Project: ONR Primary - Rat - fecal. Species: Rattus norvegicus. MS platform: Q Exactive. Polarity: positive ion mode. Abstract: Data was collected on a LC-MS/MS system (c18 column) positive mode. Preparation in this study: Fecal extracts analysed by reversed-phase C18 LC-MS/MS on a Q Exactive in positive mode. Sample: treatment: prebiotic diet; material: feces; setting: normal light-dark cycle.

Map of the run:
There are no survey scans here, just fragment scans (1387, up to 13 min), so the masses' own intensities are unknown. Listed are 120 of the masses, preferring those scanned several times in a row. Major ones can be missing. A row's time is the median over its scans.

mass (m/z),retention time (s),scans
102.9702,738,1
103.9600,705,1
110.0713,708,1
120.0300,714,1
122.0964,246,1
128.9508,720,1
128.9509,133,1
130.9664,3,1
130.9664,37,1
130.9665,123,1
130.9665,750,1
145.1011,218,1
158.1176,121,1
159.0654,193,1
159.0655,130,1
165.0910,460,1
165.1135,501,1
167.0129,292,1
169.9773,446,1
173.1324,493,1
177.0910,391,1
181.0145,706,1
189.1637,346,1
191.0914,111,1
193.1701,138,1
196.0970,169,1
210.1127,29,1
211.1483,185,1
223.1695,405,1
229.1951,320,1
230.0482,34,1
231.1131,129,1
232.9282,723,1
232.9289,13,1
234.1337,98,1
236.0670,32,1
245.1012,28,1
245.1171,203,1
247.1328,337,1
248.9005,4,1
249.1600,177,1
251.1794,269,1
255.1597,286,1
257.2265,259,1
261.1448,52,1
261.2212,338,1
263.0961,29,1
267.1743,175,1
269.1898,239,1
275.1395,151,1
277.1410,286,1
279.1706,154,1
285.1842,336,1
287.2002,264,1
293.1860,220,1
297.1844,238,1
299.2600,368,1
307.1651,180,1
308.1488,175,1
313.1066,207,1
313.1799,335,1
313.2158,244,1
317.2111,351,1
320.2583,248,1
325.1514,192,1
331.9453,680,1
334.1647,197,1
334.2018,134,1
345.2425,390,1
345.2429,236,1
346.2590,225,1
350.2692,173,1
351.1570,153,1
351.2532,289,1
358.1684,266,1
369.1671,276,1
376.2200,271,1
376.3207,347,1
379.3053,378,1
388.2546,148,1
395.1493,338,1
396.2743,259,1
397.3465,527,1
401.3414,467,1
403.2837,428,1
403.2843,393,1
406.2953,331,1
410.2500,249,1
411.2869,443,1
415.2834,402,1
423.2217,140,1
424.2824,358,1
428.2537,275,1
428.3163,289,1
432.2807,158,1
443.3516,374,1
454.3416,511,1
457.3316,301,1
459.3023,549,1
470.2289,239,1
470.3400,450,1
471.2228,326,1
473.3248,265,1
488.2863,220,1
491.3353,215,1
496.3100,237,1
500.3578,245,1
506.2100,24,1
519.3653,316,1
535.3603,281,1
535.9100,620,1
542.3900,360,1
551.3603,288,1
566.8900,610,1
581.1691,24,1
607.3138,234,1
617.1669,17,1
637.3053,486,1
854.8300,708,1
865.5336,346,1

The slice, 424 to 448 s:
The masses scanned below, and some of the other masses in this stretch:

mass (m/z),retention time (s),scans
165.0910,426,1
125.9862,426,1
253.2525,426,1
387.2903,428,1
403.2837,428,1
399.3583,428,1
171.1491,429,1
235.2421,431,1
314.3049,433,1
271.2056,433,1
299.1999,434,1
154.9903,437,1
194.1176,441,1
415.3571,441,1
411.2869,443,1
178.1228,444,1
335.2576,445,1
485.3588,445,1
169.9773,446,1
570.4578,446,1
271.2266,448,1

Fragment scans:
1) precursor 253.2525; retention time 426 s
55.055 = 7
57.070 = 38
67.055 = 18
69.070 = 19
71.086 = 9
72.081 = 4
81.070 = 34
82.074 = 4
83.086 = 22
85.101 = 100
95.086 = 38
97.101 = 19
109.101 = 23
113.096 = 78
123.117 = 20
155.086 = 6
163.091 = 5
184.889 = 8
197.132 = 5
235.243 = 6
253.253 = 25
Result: The ion is C17H33O+. Confidence 1.00.
Peaks: 55.055 C4H7+; 57.070 C4H9+; 67.055 C5H7+; 69.070 C5H9+; 71.086 C5H11+; 81.070 C6H9+; 83.086 C6H11+; 85.101 C6H13+; 95.086 C7H11+; 97.101 C7H13+; 109.101 C8H13+; 113.096 C7H13O+; 123.117 C9H15+; 235.243 C17H31+ (loss of H2O); 253.253 C17H33O+ (precursor)

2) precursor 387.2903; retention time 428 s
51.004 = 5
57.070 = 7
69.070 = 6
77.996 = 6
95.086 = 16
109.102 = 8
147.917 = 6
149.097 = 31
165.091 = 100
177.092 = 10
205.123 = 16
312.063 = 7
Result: The ion is C25H39O3+. Confidence 0.99.
Peaks: 57.070 C4H9+; 69.070 C5H9+; 95.086 C7H11+; 109.102 C8H13+; 149.097 C10H13O+; 165.091 C10H13O2+; 177.092 C11H13O2+; 205.123 C13H17O2+
Ranked candidates for C25H38O3 [M+H]+: 0.16 CC(=O)C(C)CCCC(C)=CCCC1(C)CCc2c(C)c(O)c(C)c(C)c2O1; 0.04 CCCCCCCC=CCC1(C)CCc2c(C)c(OC(C)=O)c(C)c(C)c2O1; 0.80 something else

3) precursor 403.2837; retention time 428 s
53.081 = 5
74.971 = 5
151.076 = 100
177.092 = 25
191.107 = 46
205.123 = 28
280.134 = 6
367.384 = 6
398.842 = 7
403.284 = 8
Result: The ion is C25H39O4+. Confidence 1.00.
Peaks: 151.076 C9H11O2+; 177.092 C11H13O2+; 191.107 C12H15O2+; 205.123 C13H17O2+; 403.284 C25H39O4+ (precursor)

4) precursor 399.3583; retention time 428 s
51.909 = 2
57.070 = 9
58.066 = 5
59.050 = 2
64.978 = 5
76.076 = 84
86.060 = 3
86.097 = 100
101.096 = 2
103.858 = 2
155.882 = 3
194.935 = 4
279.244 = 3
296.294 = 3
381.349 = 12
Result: C23H47N2O3+; most likely C23H46N2O3 as [M+H]+. No structure assigned. Confidence 0.93. Likely class: Carboxylic acids and derivatives.
Peaks: 57.070 C4H9+; 58.066 C3H8N+; 76.076 C3H10NO+; 86.097 C5H12N+; 381.349 C23H45N2O2+ (loss of H2O)

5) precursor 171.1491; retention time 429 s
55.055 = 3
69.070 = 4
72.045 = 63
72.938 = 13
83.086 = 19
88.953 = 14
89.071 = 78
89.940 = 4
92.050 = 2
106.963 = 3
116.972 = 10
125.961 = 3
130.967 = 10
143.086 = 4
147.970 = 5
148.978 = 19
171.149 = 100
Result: [M+H]+ of C9H18N2O; best candidate, uncertain: 3-Cyclohexyl-1,1-dimethylurea, CN(C)C(=O)NC1CCCCC1. Confidence 0.58.
Peaks: 55.055 C4H7+; 69.070 C5H9+; 72.045 C3H6NO+ (loss of C6H13N); 83.086 C6H11+ (loss of C3H8N2O); 89.071 C3H9N2O+ (loss of C6H10); 171.149 C9H19N2O+ (precursor)
Ranked candidates for C9H18N2O [M+H]+: 0.58 3-Cyclohexyl-1,1-dimethylurea, CN(C)C(=O)NC1CCCCC1; 0.42 something else

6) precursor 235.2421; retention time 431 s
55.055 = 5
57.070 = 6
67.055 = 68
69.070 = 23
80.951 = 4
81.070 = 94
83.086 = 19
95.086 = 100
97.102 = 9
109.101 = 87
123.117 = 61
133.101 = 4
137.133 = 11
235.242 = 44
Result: The ion is C17H31+. Confidence 1.00.
Peaks: 55.055 C4H7+; 57.070 C4H9+; 67.055 C5H7+; 69.070 C5H9+; 81.070 C6H9+; 83.086 C6H11+; 95.086 C7H11+; 97.102 C7H13+; 109.101 C8H13+; 123.117 C9H15+; 137.133 C10H17+ (loss of C7H14); 235.242 C17H31+ (precursor)
Ranked candidates: 0.14 heptadeca-8,10-dien-7-ol, CCCCCCC=CC=CC(O)CCCCCC as [M+H-H2O]+; 0.14 heptadeca-9,11-dien-8-ol, CCCCCC=CC=CC(O)CCCCCCC as [M+H-H2O]+; 0.13 heptadeca-7,9-dien-6-ol, CCCCCCCC=CC=CC(O)CCCCC as [M+H-H2O]+; 0.08 3Z,6Z,9Z-Heptadecatriene, CCC=CCC=CCC=CCCCCCCC as [M+H]+; 0.51 something else

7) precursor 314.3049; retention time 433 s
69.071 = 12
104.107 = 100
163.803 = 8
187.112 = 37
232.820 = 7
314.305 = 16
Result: Best ion formula, uncertain: C19H40NO2+. Confidence 0.75.
Peaks: 69.071 C5H9+; 104.107 C5H14NO+; 314.305 C19H40NO2+ (precursor)
Ranked candidates for C19H39NO2 [M+H]+: 0.23 N-[(2R)-1-hydroxy-3-methylbutan-2-yl]tetradecanamide, CCCCCCCCCCCCCC(=O)NC(CO)C(C)C; 0.77 something else

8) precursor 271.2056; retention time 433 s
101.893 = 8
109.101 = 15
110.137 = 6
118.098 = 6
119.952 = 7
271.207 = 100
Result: Best ion formula, uncertain: C19H27O+.

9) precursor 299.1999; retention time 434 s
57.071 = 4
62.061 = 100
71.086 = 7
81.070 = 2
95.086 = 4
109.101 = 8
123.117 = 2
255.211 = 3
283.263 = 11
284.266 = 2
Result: Best ion formula, uncertain: C20H27O2+. A better scan would help confirm this. Some main peaks are unassigned, so the spectrum may be mixed.

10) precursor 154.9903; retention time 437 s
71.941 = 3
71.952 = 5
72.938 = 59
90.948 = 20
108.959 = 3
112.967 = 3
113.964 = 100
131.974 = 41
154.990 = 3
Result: Likely inorganic or metal-containing ion. Confidence 0.80.

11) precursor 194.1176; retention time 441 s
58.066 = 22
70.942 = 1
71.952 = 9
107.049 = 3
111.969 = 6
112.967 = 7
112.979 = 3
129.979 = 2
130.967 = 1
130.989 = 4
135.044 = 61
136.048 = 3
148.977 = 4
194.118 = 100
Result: C11H16NO2+; most likely C11H16NO2 as [M]+. No structure assigned. Confidence 0.81.
Peaks: 58.066 C3H8N+; 107.049 C7H7O+ (loss of C4H9NO); 135.044 C8H7O2+ (loss of C3H9N); 194.118 C11H16NO2+ (precursor)
Ranked candidates for C11H16NO2 [M]+: 0.48 (4-carboxyphenyl)methyl-trimethylazanium, C[N+](C)(C)Cc1ccc(C(=O)O)cc1; 0.03 (3-carboxyphenyl)methyl-trimethylazanium, C[N+](C)(C)Cc1cccc(C(=O)O)c1; 0.49 something else

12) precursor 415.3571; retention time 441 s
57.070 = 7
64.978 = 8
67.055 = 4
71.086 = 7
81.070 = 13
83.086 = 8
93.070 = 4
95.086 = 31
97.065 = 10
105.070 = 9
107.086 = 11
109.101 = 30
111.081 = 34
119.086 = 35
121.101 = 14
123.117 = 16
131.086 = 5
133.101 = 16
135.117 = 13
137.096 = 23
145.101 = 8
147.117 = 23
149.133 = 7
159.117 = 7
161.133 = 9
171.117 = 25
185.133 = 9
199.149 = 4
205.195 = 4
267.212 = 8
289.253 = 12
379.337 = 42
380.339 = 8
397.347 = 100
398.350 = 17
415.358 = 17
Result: C28H47O2+; most likely C28H46O2 as [M+H]+. No structure assigned. Confidence 0.88. Likely class: Steroids and steroid derivatives.
Peaks: 57.070 C4H9+; 67.055 C5H7+; 71.086 C5H11+; 81.070 C6H9+; 83.086 C6H11+; 93.070 C7H9+; 95.086 C7H11+; 97.065 C6H9O+; 105.070 C8H9+; 107.086 C8H11+; 109.101 C8H13+; 111.081 C7H11O+; 119.086 C9H11+; 121.101 C9H13+; 123.117 C9H15+; 131.086 C10H11+; 133.101 C10H13+; 135.117 C10H15+; 137.096 C9H13O+; 145.101 C11H13+; 147.117 C11H15+; 149.133 C11H17+; 159.117 C12H15+; 161.133 C12H17+; 171.117 C13H15+; 185.133 C14H17+; 199.149 C15H19+; 205.195 C15H25+; 289.253 C20H33O+; 379.337 C28H43+ (loss of 2 H2O); 397.347 C28H45O+ (loss of H2O); 415.358 C28H47O2+ (precursor)

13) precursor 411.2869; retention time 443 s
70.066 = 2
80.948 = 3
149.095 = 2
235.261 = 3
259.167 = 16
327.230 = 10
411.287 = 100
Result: By mass alone: 70.066 C4H8N+. Formula: undetermined. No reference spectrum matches.

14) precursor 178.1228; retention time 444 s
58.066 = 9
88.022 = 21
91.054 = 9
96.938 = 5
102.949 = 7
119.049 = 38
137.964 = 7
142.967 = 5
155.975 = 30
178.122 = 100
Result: The ion is C11H16NO+.

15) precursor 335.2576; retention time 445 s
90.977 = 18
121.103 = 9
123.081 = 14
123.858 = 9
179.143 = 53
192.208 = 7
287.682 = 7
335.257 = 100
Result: The ion is C21H35O3+. A better scan would help confirm this. Confidence 0.97.
Peaks: 123.081 C8H11O+; 179.143 C12H19O+; 335.257 C21H35O3+ (precursor)

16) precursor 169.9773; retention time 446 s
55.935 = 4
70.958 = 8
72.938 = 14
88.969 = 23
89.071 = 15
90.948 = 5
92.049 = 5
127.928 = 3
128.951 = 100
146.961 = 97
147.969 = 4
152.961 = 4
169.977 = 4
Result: Likely inorganic or metal-containing ion. Confidence 0.80.

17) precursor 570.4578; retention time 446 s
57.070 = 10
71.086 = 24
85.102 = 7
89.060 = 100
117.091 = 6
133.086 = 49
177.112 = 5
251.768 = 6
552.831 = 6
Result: [M+NH4]+ of C29H60O9; a weak lead is CCCCCCCCCCCCCOCCOCCOCCOCCOCCOCCOCCOCCO or something close to it. Confidence 0.54. Likely class: Organooxygen compounds.
Peaks: 57.070 C4H9+; 71.086 C5H11+; 85.102 C6H13+; 89.060 C4H9O2+; 117.091 C6H13O2+; 133.086 C6H13O3+; 177.112 C8H17O4+

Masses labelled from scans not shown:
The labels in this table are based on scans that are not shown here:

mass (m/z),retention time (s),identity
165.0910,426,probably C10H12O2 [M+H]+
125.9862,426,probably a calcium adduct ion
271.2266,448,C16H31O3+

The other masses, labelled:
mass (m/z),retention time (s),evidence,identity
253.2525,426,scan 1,C17H33O+
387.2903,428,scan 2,C25H39O3+
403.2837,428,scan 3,C25H39O4+
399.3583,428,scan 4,probably C23H46N2O3 [M+H]+
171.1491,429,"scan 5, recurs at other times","tentatively 3-Cyclohexyl-1,1-dimethylurea, C9H18N2O [M+H]+ (perhaps background, or a peak's tail)"
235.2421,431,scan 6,C17H31+
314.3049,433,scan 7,tentatively C19H40NO2+
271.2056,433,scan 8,tentatively C19H27O+
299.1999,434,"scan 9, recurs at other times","tentatively C20H27O2+ (the spectrum may be mixed) (perhaps background, or a peak's tail)"
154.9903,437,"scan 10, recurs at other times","probably an inorganic or metal-containing ion (perhaps background, or a peak's tail)"
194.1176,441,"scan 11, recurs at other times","probably C11H16NO2 [M]+ (perhaps background, or a peak's tail)"
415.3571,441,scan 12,probably C28H46O2 [M+H]+
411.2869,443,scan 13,unknown
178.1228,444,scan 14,probably C11H16NO+
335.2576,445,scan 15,probably C21H35O3+
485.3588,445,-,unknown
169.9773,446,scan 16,probably an inorganic or metal-containing ion
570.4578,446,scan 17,"tentatively CCCCCCCCCCCCCOCCOCCOCCOCCOCCOCCOCCOCCO or an isomer, C29H60O9 [M+NH4]+, usually a lab contaminant"